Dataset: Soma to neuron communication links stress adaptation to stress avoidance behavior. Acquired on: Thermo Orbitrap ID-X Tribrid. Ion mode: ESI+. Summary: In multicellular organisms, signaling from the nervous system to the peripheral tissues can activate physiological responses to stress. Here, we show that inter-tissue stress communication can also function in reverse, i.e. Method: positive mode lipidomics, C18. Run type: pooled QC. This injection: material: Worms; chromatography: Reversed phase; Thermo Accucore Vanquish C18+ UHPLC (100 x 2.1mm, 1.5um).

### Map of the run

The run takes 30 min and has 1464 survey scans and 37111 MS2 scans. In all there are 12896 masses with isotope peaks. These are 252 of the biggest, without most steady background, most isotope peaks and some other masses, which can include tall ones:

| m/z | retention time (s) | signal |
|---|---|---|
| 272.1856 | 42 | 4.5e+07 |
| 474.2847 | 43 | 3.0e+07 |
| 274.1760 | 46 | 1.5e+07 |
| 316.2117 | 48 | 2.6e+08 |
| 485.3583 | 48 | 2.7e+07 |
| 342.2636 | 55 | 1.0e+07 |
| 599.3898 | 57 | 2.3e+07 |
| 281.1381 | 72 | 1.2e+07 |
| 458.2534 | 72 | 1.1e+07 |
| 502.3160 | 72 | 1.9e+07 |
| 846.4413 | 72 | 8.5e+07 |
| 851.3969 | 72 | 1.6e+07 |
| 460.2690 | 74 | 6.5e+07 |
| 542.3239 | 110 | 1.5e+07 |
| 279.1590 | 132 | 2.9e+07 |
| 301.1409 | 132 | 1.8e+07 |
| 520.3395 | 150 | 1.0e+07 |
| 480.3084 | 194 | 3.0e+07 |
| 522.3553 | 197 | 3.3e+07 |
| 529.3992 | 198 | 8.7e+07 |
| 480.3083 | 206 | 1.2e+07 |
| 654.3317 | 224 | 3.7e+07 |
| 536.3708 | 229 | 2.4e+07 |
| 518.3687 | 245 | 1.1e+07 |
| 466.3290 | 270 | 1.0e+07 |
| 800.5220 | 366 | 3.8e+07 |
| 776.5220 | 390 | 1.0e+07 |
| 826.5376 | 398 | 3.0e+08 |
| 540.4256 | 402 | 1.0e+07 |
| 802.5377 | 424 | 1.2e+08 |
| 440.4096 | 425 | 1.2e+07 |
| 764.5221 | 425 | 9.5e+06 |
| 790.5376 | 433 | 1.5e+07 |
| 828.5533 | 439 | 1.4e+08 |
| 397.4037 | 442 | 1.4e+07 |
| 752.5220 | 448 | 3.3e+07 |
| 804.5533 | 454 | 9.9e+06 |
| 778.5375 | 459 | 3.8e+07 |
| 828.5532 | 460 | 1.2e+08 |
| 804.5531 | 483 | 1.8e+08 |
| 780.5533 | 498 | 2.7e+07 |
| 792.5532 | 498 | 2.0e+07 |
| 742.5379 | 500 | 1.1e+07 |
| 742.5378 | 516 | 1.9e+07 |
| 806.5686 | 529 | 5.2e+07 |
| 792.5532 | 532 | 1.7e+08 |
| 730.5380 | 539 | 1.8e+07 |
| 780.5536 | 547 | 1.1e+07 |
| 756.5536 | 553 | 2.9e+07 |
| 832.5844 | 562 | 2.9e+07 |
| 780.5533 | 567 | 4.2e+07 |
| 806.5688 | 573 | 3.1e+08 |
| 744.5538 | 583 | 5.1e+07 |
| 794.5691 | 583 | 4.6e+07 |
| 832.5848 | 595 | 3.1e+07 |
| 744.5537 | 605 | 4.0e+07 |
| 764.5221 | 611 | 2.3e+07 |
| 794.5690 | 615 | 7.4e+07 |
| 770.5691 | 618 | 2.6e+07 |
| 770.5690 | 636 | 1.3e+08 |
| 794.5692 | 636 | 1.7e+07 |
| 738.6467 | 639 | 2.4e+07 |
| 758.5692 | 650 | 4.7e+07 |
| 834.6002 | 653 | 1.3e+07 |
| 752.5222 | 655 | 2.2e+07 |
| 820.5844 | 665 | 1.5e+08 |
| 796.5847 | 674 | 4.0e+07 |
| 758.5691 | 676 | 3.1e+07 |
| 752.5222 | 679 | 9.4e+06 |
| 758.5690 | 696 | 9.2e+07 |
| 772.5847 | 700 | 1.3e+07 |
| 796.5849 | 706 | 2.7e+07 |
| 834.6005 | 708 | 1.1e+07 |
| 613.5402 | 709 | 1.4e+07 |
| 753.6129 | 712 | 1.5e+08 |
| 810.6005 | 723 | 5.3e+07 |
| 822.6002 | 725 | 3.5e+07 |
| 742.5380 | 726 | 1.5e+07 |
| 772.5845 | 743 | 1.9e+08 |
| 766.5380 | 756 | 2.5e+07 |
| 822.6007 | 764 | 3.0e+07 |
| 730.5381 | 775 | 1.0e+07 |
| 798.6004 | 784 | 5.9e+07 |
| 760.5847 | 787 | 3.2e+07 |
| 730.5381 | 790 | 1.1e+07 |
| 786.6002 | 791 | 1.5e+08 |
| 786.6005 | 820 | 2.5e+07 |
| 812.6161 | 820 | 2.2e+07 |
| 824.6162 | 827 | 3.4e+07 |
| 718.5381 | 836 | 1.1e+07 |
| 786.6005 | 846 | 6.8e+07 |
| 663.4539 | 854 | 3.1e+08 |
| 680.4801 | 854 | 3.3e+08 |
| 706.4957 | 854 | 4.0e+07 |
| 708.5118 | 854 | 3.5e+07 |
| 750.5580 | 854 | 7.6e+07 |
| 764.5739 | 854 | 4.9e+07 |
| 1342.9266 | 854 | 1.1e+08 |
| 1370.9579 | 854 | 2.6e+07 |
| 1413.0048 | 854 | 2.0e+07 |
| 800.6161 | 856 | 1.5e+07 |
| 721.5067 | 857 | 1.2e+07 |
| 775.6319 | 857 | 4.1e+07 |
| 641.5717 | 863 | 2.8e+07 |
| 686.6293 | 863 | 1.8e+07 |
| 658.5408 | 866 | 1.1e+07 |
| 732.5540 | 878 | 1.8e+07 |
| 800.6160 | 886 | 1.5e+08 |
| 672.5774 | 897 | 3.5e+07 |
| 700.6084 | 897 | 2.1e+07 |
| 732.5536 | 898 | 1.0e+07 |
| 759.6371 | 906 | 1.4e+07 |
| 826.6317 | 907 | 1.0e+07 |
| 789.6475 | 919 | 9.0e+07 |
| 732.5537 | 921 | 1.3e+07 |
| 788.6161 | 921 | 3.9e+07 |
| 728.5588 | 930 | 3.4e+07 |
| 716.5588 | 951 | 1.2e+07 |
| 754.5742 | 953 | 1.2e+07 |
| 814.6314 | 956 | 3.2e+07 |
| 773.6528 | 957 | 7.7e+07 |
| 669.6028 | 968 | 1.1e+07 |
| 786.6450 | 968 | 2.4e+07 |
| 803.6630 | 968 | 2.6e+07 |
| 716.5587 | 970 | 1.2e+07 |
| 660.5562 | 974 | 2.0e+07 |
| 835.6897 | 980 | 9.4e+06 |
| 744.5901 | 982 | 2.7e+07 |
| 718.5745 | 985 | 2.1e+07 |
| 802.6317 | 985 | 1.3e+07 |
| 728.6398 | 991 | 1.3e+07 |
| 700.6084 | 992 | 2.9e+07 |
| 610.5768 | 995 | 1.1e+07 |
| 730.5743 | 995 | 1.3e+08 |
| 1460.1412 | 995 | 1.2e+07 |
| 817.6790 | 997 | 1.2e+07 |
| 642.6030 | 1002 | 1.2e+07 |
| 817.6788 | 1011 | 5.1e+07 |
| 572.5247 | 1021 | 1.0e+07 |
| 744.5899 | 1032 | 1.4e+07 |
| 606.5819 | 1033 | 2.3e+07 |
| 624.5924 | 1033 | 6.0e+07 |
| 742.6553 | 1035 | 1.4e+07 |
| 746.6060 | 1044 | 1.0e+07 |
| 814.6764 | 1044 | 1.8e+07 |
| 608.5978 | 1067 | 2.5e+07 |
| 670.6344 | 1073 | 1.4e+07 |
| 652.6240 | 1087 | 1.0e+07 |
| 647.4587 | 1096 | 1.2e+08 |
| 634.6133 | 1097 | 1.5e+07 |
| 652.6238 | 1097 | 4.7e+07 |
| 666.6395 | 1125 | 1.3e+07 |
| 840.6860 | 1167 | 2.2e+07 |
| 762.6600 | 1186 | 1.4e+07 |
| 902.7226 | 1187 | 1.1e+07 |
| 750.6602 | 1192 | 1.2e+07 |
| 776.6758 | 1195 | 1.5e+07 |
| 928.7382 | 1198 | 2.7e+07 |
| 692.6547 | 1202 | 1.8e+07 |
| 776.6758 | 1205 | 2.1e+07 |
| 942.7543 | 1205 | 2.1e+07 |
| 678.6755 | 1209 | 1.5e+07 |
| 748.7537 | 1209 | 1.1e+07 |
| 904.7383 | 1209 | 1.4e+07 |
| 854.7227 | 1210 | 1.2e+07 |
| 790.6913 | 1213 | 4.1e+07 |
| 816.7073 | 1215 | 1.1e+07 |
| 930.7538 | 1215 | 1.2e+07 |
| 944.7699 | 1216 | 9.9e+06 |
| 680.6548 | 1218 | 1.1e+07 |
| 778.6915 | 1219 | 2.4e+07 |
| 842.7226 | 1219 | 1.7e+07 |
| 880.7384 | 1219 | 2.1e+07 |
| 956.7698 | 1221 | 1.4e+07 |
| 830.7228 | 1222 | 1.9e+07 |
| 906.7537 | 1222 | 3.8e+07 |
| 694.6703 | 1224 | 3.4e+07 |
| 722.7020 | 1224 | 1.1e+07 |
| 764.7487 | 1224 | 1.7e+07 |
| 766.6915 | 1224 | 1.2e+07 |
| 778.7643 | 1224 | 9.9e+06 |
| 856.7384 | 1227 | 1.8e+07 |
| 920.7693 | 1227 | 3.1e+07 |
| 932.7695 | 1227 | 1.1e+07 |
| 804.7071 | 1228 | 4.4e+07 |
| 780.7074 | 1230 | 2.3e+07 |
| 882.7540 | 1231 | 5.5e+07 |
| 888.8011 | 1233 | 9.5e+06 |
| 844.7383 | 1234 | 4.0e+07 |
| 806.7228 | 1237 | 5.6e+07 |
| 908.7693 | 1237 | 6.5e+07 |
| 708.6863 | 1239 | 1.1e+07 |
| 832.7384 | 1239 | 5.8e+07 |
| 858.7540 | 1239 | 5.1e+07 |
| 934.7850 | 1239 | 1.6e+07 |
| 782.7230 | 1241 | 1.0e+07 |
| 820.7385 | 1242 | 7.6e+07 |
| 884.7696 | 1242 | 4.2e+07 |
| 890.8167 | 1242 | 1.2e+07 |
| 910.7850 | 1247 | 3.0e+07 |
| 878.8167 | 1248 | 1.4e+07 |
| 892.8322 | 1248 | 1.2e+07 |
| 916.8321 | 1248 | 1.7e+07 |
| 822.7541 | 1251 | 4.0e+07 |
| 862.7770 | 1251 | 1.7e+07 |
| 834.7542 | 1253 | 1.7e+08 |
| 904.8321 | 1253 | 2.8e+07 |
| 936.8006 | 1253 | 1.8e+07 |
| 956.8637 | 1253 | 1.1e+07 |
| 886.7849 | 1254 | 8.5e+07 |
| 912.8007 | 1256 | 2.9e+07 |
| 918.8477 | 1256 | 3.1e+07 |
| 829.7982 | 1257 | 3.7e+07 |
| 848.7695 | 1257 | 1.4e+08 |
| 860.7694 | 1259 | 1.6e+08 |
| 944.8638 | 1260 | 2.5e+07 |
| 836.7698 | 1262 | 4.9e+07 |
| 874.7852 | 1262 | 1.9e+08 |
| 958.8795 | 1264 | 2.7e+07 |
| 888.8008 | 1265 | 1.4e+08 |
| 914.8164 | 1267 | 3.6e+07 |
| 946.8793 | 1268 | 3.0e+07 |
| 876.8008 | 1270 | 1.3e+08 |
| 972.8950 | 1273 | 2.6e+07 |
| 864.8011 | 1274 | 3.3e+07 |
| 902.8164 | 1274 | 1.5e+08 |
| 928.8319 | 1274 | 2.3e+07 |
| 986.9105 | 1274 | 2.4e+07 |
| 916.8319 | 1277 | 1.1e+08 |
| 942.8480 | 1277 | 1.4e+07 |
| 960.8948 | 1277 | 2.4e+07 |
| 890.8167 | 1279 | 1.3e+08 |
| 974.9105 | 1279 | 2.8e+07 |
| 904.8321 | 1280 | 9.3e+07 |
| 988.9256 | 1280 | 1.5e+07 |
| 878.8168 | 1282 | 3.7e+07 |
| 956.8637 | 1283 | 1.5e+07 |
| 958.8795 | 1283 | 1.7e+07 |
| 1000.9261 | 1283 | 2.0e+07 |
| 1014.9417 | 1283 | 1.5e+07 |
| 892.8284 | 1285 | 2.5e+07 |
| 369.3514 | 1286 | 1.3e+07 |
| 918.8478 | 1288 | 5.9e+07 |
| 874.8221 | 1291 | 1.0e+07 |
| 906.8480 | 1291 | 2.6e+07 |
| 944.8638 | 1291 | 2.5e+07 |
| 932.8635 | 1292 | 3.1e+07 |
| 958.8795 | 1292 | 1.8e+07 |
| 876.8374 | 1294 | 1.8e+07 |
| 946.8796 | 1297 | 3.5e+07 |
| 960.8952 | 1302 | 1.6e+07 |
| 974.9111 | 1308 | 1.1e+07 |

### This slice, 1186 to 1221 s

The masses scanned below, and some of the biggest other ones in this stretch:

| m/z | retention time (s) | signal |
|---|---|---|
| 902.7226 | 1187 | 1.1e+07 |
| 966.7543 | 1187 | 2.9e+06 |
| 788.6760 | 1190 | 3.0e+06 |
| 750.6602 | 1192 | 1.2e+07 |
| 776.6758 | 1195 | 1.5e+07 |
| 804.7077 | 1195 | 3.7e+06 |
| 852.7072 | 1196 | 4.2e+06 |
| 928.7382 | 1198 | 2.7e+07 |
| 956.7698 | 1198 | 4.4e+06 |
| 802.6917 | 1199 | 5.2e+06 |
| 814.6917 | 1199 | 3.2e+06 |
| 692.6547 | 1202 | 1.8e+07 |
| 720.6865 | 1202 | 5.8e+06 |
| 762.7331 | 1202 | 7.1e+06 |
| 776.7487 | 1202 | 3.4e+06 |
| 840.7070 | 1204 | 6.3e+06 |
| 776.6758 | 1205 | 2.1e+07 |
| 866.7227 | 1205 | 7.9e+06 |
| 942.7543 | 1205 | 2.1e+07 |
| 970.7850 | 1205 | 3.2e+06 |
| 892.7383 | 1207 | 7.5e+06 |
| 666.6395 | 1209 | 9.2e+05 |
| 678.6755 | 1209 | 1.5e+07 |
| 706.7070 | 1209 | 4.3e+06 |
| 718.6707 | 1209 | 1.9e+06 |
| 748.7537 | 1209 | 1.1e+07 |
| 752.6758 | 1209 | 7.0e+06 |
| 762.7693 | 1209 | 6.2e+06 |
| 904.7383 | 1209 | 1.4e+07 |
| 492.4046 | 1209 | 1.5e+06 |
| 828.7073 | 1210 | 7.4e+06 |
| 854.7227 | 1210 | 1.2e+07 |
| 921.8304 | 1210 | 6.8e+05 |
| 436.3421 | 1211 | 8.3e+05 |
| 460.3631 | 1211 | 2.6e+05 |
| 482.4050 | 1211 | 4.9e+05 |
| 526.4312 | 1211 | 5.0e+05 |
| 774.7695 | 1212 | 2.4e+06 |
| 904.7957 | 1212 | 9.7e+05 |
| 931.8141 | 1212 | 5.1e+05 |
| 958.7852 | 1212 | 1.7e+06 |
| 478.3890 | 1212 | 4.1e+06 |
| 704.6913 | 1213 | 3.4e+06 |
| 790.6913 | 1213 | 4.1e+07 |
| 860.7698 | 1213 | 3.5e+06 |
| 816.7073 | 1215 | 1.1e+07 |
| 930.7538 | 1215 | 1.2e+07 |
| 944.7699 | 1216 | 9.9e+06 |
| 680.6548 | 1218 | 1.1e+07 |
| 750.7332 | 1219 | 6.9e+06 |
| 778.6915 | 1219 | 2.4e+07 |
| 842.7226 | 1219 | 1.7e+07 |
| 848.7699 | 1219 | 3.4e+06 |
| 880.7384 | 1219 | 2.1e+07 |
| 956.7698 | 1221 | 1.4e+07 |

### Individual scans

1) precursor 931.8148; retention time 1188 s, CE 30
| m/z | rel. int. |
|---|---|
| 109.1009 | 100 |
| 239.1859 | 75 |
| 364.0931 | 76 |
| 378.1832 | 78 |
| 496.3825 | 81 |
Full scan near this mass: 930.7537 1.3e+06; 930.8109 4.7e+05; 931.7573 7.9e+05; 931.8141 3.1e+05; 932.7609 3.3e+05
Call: The ion is C58H108NO7+. What was isolated is the M+1 isotope of that ion. The spectrum may be mixed.

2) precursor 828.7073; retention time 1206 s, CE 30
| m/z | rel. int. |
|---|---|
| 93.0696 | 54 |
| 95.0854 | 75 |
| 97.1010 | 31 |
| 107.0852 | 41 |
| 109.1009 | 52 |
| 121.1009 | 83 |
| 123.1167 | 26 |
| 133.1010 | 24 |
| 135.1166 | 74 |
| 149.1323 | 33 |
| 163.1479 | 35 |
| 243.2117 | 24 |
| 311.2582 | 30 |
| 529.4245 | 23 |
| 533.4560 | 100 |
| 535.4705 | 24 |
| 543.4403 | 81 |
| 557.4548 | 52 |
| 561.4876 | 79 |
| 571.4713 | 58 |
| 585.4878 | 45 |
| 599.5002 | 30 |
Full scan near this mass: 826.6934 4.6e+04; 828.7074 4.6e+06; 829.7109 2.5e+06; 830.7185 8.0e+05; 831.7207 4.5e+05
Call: Lipid: TG 49:5 (C52H90O6, [M+NH4]+). Only the total of carbons and double bonds is known.
Annotated peaks: m/z 93.0696 C7H9+ | m/z 95.0854 C7H11+ | m/z 97.1010 C7H13+ | m/z 107.0852 C8H11+ | m/z 109.1009 C8H13+ | m/z 121.1009 C9H13+ | m/z 123.1167 C9H15+ | m/z 133.1010 C10H13+ | m/z 135.1166 C10H15+ | m/z 149.1323 C11H17+ | m/z 163.1479 C12H19+ | m/z 311.2582 C19H35O3+ | m/z 529.4245 C34H57O4+ | m/z 533.4560 C34H61O4+ | m/z 535.4705 C34H63O4+ | m/z 543.4403 C35H59O4+ | m/z 557.4548 C36H61O4+ | m/z 561.4876 C36H65O4+ | m/z 571.4713 C37H63O4+ | m/z 585.4878 C38H65O4+

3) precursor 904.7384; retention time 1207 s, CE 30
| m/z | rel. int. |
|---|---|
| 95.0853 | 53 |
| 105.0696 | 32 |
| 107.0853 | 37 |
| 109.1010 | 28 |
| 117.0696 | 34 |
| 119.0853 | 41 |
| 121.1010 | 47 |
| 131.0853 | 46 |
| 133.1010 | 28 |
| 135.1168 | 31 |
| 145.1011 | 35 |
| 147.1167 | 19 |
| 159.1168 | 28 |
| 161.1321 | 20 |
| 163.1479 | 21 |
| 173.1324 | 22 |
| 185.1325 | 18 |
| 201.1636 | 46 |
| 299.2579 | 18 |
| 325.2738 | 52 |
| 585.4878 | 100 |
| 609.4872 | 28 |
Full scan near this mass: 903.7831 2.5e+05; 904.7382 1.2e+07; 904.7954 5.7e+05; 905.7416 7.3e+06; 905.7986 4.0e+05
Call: Best ion formula, uncertain: C58H98NO6+.
Annotated peaks: m/z 95.0853 C7H11+ | m/z 105.0696 C8H9+ | m/z 107.0853 C8H11+ | m/z 109.1010 C8H13+ | m/z 117.0696 C9H9+ | m/z 119.0853 C9H11+ | m/z 121.1010 C9H13+ | m/z 131.0853 C10H11+ | m/z 133.1010 C10H13+ | m/z 135.1168 C10H15+ | m/z 145.1011 C11H13+ | m/z 147.1167 C11H15+ | m/z 159.1168 C12H15+ | m/z 161.1321 C12H17+ | m/z 163.1479 C12H19+ | m/z 173.1324 C13H17+ | m/z 185.1325 C14H17+ | m/z 201.1636 C15H21+ | m/z 299.2579 C18H35O3+ | m/z 325.2738 C20H37O3+ | m/z 585.4878 C38H65O4+ | m/z 609.4872 C40H65O4+

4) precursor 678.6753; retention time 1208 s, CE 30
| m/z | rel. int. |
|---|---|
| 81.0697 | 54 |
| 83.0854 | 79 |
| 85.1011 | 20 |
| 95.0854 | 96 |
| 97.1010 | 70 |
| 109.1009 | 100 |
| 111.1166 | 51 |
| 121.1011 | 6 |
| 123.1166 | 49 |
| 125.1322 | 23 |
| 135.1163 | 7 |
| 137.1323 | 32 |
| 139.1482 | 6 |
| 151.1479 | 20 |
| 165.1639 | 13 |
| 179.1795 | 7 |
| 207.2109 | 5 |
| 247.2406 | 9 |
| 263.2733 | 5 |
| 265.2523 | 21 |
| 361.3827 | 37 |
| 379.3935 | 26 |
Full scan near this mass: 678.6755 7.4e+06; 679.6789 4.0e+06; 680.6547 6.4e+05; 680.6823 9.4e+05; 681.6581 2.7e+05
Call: The ion is C44H88NO3+. Estimated probability 1.00.
Annotated peaks: m/z 81.0697 C6H9+ | m/z 83.0854 C6H11+ | m/z 85.1011 C6H13+ | m/z 95.0854 C7H11+ | m/z 97.1010 C7H13+ | m/z 109.1009 C8H13+ | m/z 111.1166 C8H15+ | m/z 121.1011 C9H13+ | m/z 123.1166 C9H15+ | m/z 125.1322 C9H17+ | m/z 135.1163 C10H15+ | m/z 137.1323 C10H17+ | m/z 139.1482 C10H19+ | m/z 151.1479 C11H19+ | m/z 165.1639 C12H21+ | m/z 179.1795 C13H23+ | m/z 207.2109 C15H27+ | m/z 247.2406 C18H31+ | m/z 263.2733 C19H35+ | m/z 265.2523 C18H33O+ | m/z 361.3827 C26H49+ | m/z 379.3935 C26H51O+

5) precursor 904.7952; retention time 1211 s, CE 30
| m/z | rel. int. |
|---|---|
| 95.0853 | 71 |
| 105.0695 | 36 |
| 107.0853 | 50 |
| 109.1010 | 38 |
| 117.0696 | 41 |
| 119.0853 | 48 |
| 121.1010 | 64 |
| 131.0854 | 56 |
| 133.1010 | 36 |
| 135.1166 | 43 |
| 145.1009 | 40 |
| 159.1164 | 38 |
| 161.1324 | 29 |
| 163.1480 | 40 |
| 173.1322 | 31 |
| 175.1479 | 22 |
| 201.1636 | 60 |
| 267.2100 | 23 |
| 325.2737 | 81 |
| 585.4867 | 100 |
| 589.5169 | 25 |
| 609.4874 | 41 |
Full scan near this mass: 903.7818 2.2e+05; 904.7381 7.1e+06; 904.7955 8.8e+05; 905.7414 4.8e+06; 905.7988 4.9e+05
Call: The ion is C56H106NO7+. Estimated probability 0.94. Likely class: Glycerolipids. A better scan would help confirm this. The spectrum may be mixed.
Annotated peaks: m/z 95.0853 C7H11+ | m/z 105.0695 C8H9+ | m/z 107.0853 C8H11+ | m/z 109.1010 C8H13+ | m/z 117.0696 C9H9+ | m/z 119.0853 C9H11+ | m/z 121.1010 C9H13+ | m/z 131.0854 C10H11+ | m/z 133.1010 C10H13+ | m/z 135.1166 C10H15+ | m/z 145.1009 C11H13+ | m/z 159.1164 C12H15+ | m/z 161.1324 C12H17+ | m/z 163.1480 C12H19+ | m/z 173.1322 C13H17+ | m/z 175.1479 C13H19+ | m/z 201.1636 C15H21+ | m/z 267.2100 C20H27+ | m/z 325.2737 C20H37O3+ | m/z 589.5169 C38H69O4+

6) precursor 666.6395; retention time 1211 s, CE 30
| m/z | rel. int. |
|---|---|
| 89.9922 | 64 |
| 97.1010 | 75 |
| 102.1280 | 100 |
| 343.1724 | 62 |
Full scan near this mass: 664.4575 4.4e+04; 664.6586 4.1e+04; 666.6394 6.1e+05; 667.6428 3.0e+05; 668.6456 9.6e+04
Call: Best ion formula, uncertain: C42H84NO4+. Estimated probability 0.85.
Annotated peaks: m/z 97.1010 C7H13+

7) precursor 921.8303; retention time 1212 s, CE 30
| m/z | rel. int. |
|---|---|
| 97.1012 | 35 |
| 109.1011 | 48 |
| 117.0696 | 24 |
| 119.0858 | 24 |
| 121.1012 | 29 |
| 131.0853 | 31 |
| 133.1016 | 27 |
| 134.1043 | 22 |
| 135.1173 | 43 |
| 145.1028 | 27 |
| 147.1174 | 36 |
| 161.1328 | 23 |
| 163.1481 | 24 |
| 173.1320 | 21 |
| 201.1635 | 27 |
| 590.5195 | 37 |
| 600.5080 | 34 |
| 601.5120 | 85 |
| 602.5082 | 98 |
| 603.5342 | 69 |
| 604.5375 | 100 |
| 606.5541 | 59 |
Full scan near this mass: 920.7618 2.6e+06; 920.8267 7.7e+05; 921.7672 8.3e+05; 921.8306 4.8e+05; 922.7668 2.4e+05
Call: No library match. Formula: undetermined. Low-mass fragments fit 173.1320 C13H17+, 163.1481 C12H19+, 131.0853 C10H11+, 121.1012 C9H13+, 117.0696 C9H9+, 109.1011 C8H13+, 97.1012 C7H13+. The spectrum may be mixed.

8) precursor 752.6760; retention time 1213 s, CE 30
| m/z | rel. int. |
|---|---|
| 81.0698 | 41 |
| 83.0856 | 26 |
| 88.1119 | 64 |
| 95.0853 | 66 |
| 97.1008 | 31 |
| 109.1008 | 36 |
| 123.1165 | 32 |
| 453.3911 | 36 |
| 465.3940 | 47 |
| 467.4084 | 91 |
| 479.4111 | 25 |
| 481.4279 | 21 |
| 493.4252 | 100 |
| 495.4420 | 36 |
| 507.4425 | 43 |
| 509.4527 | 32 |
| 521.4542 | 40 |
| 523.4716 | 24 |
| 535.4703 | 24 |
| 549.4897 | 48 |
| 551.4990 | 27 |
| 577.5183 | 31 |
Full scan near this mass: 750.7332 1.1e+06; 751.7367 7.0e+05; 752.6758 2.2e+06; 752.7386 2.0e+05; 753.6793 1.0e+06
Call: The ion is C46H90NO6+. Estimated probability 1.00.
Annotated peaks: m/z 81.0698 C6H9+ | m/z 83.0856 C6H11+ | m/z 95.0853 C7H11+ | m/z 97.1008 C7H13+ | m/z 109.1008 C8H13+ | m/z 123.1165 C9H15+ | m/z 465.3940 C29H53O4+ | m/z 467.4084 C29H55O4+ | m/z 493.4252 C31H57O4+ | m/z 521.4542 C33H61O4+ | m/z 523.4716 C33H63O4+ | m/z 535.4703 C34H63O4+ | m/z 577.5183 C37H69O4+ (C9H21NO2 lost)

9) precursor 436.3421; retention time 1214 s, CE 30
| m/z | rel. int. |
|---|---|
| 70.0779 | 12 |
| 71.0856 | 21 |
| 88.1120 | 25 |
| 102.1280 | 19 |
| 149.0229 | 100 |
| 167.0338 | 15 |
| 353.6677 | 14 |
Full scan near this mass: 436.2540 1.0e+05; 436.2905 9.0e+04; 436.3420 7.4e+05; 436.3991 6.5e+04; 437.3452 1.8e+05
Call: The ion is C26H46NO4+. Estimated probability 1.00.
Annotated peaks: m/z 71.0856 C5H11+ | m/z 149.0229 C8H5O3+ | m/z 167.0338 C8H7O4+

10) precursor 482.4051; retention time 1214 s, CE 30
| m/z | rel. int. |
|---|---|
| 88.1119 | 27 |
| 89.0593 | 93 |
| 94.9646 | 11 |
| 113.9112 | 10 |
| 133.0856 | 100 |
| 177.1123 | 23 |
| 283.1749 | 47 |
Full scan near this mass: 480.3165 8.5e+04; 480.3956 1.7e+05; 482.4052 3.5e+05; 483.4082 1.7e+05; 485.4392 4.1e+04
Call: The ion is C25H56NO7+. Estimated probability 0.98. Likely class: Organooxygen compounds.
Annotated peaks: m/z 283.1749 C12H27O7+ (C13H29N lost)

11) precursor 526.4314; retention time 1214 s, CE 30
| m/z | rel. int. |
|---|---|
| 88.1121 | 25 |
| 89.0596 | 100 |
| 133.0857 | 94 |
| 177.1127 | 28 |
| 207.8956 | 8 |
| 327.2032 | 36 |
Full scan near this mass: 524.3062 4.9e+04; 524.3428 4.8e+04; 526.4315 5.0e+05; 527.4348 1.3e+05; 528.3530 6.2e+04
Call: The ion is C27H60NO8+. Estimated probability 0.99. Likely class: Organooxygen compounds.

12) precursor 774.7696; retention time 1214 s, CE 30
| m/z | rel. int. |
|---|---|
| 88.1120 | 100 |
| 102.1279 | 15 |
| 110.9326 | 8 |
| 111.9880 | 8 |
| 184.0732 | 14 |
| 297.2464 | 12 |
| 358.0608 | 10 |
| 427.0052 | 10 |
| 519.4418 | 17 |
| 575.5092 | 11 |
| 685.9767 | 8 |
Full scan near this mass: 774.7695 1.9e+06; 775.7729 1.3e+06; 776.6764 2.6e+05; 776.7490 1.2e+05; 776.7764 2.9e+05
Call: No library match. Formula: undetermined. Low-mass fragments fit 102.1279 C6H16N+, 88.1120 C5H14N+.

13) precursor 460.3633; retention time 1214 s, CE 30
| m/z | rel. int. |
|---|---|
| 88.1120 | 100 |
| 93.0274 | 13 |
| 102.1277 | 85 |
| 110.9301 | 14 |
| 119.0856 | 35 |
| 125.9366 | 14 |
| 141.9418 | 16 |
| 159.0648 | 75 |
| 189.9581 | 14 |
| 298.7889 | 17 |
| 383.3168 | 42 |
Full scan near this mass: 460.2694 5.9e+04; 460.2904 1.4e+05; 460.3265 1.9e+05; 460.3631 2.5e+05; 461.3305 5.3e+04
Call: The ion is C25H50NO6+. Estimated probability 0.96.
Annotated peaks: m/z 119.0856 C9H11+ | m/z 159.0648 C7H11O4+

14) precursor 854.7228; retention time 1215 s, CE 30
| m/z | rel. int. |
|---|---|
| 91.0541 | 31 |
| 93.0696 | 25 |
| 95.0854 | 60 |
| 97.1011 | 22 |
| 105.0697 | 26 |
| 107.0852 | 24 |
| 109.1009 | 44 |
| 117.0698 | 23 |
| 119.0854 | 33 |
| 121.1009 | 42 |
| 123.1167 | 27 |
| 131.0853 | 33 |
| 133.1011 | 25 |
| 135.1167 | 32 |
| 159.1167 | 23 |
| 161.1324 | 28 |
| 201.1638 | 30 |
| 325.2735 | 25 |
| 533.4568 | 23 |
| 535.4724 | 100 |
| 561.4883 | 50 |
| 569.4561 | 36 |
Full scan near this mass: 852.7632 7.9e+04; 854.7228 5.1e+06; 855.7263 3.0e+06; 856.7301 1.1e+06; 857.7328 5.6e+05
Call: triacylglycerol; TG 51:6; C54H92O6; [M+NH4]+.
Annotated peaks: m/z 91.0541 C7H7+ | m/z 93.0696 C7H9+ | m/z 95.0854 C7H11+ | m/z 97.1011 C7H13+ | m/z 105.0697 C8H9+ | m/z 107.0852 C8H11+ | m/z 109.1009 C8H13+ | m/z 117.0698 C9H9+ | m/z 119.0854 C9H11+ | m/z 121.1009 C9H13+ | m/z 123.1167 C9H15+ | m/z 131.0853 C10H11+ | m/z 133.1011 C10H13+ | m/z 135.1167 C10H15+ | m/z 159.1167 C12H15+ | m/z 161.1324 C12H17+ | m/z 201.1638 C15H21+ | m/z 325.2735 C20H37O3+ | m/z 533.4568 C34H61O4+ | m/z 535.4724 C34H63O4+ | m/z 561.4883 C36H65O4+ | m/z 569.4561 C37H61O4+

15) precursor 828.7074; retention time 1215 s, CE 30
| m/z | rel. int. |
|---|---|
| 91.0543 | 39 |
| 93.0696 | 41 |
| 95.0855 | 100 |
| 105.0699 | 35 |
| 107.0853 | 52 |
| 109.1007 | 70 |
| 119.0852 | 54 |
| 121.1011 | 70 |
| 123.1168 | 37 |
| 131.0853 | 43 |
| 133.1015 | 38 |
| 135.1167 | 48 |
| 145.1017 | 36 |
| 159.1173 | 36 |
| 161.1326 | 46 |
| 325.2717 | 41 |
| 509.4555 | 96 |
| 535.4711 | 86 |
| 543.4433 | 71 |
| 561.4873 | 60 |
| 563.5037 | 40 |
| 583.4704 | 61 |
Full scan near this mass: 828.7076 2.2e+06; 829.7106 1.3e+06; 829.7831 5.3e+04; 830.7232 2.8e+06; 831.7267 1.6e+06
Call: The ion is C52H94NO6+. Estimated probability 1.00.
Annotated peaks: m/z 91.0543 C7H7+ | m/z 93.0696 C7H9+ | m/z 95.0855 C7H11+ | m/z 105.0699 C8H9+ | m/z 107.0853 C8H11+ | m/z 109.1007 C8H13+ | m/z 119.0852 C9H11+ | m/z 121.1011 C9H13+ | m/z 123.1168 C9H15+ | m/z 131.0853 C10H11+ | m/z 133.1015 C10H13+ | m/z 135.1167 C10H15+ | m/z 145.1017 C11H13+ | m/z 159.1173 C12H15+ | m/z 161.1326 C12H17+ | m/z 509.4555 C32H61O4+ | m/z 535.4711 C34H63O4+ | m/z 561.4873 C36H65O4+ | m/z 563.5037 C36H67O4+ | m/z 583.4704 C38H63O4+

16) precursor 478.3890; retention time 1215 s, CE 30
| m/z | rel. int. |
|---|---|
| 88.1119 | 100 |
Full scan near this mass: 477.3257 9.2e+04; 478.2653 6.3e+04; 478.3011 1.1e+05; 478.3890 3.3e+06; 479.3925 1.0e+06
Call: The ion is C29H52NO4+. Estimated probability 0.97.
Annotated peaks: m/z 88.1119 C5H14N+

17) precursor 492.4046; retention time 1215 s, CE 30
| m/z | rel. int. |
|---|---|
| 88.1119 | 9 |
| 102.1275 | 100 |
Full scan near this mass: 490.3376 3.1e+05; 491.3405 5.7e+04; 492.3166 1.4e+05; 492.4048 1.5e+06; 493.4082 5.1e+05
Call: Best ion formula, uncertain: C30H54NO4+. Estimated probability 0.65.
Annotated peaks: m/z 88.1119 C5H14N+ | m/z 102.1275 C6H16N+

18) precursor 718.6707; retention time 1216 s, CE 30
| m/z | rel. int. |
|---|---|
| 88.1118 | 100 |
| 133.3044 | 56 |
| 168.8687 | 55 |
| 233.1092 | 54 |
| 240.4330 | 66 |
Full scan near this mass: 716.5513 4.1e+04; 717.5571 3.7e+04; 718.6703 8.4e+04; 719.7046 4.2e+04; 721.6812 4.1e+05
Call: The ion is C46H88NO4+. A better scan would help confirm this. Some main peaks are unassigned, so the spectrum may be mixed.

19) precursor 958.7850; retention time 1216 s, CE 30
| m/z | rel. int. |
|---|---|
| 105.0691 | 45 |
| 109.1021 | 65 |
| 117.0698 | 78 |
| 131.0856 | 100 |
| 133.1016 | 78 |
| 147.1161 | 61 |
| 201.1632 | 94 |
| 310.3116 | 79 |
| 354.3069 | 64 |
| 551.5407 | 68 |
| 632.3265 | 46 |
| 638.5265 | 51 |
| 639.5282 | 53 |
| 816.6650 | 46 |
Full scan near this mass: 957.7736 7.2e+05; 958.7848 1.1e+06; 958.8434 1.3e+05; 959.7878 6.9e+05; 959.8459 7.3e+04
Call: Best ion formula, uncertain: C62H104NO6+. Estimated probability 0.79.
Annotated peaks: m/z 105.0691 C8H9+ | m/z 117.0698 C9H9+ | m/z 131.0856 C10H11+ | m/z 133.1016 C10H13+ | m/z 147.1161 C11H15+ | m/z 201.1632 C15H21+ | m/z 551.5407 C39H69N+• | m/z 638.5265 C42H70O4+•

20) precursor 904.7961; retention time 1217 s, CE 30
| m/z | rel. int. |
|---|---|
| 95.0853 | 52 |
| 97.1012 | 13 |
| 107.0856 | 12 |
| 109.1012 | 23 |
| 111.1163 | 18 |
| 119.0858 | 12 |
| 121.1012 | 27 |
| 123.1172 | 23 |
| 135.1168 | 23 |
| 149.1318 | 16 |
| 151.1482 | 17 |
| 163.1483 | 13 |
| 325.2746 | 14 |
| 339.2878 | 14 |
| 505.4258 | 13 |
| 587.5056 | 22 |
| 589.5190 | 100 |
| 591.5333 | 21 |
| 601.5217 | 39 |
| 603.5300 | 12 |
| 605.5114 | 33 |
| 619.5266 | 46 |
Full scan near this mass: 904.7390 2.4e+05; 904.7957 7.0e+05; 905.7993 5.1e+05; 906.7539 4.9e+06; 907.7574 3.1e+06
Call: Best ion formula, uncertain: C56H106NO7+.
Annotated peaks: m/z 95.0853 C7H11+ | m/z 97.1012 C7H13+ | m/z 107.0856 C8H11+ | m/z 109.1012 C8H13+ | m/z 111.1163 C8H15+ | m/z 119.0858 C9H11+ | m/z 121.1012 C9H13+ | m/z 123.1172 C9H15+ | m/z 135.1168 C10H15+ | m/z 149.1318 C11H17+ | m/z 151.1482 C11H19+ | m/z 163.1483 C12H19+ | m/z 589.5190 C38H69O4+ | m/z 591.5333 C38H71O4+ | m/z 605.5114 C38H69O5+

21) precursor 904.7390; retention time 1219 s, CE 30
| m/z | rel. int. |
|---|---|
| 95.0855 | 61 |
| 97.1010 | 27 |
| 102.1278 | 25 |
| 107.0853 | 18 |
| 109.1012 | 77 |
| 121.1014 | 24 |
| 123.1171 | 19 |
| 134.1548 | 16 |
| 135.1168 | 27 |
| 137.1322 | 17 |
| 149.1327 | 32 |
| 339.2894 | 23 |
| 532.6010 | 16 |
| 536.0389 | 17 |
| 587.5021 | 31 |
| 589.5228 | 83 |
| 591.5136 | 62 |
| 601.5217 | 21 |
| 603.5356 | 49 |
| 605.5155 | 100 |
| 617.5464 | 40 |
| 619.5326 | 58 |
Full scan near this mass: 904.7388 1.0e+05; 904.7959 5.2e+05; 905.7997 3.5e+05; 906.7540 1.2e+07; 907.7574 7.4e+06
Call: Best ion formula, uncertain: C58H98NO6+. Estimated probability 0.58. The spectrum may be mixed.
Annotated peaks: m/z 95.0855 C7H11+ | m/z 97.1010 C7H13+ | m/z 107.0853 C8H11+ | m/z 109.1012 C8H13+ | m/z 121.1014 C9H13+ | m/z 123.1171 C9H15+ | m/z 135.1168 C10H15+ | m/z 137.1322 C10H17+ | m/z 149.1327 C11H17+ | m/z 339.2894 C21H39O3+ | m/z 587.5021 C38H67O4+ | m/z 591.5136 C41H67O2+ | m/z 601.5217 C42H67NO+• | m/z 603.5356 C42H69NO+• | m/z 605.5155 C41H67NO2+• | m/z 619.5326 C42H69NO2+•

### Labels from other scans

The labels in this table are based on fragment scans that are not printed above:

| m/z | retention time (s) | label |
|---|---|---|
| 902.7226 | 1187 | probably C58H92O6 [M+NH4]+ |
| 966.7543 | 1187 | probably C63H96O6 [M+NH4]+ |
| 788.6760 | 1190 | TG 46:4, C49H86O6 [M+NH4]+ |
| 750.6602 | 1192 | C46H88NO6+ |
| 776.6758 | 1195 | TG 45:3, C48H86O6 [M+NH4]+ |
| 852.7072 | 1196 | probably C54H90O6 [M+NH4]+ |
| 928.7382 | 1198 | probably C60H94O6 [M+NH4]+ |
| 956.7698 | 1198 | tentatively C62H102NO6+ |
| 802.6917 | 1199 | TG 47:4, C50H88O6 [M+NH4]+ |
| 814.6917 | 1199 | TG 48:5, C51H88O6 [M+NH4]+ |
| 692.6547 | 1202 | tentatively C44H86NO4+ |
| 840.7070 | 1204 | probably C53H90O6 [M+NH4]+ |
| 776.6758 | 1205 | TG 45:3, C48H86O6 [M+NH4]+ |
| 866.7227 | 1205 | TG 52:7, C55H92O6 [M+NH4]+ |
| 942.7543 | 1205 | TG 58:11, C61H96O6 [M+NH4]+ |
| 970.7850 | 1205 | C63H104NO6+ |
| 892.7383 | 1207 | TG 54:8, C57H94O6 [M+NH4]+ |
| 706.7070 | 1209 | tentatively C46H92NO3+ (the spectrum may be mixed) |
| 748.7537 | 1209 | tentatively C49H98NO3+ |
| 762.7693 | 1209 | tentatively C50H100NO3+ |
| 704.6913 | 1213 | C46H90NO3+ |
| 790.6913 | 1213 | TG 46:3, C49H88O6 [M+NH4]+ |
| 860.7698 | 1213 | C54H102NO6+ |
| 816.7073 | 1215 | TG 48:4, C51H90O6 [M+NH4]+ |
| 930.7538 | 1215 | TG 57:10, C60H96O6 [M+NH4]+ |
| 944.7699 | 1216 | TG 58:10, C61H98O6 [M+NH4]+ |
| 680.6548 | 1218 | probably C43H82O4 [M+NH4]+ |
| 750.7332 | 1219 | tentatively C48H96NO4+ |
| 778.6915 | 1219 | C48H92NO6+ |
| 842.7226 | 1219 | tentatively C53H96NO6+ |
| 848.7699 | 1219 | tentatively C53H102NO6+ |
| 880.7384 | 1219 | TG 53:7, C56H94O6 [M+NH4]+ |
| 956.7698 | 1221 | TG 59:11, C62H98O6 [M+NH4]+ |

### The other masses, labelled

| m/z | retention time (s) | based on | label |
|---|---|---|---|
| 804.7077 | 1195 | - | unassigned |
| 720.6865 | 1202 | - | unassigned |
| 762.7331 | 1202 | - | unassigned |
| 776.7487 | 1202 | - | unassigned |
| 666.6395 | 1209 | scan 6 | tentatively C42H84NO4+ |
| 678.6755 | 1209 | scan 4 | C44H88NO3+ |
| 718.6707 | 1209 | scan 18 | probably C46H88NO4+ (the spectrum may be mixed) |
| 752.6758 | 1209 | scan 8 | C46H90NO6+ |
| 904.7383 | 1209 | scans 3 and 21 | tentatively C58H98NO6+ |
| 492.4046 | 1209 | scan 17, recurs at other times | tentatively C30H54NO4+ (perhaps background, or a peak's tail) |
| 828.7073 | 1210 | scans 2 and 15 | TG 49:5, C52H90O6 [M+NH4]+ |
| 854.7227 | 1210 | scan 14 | TG 51:6, C54H92O6 [M+NH4]+ |
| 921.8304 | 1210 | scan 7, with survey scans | probably an isotope peak of 920.8266 |
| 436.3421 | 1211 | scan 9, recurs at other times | C26H46NO4+ (perhaps background, or a peak's tail) |
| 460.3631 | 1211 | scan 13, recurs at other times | C25H50NO6+ (perhaps background, or a peak's tail) |
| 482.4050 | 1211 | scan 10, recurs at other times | C25H56NO7+ (perhaps background, or a peak's tail) |
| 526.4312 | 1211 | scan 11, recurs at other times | C27H60NO8+ (perhaps background, or a peak's tail) |
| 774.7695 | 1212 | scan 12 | unassigned |
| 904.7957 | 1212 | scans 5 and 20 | probably C56H106NO7+ (the spectrum may be mixed) |
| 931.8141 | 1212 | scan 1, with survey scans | probably an isotope peak of 930.8107 |
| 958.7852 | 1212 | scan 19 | tentatively C62H104NO6+ |
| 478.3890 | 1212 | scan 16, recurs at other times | C29H52NO4+ (perhaps background, or a peak's tail) |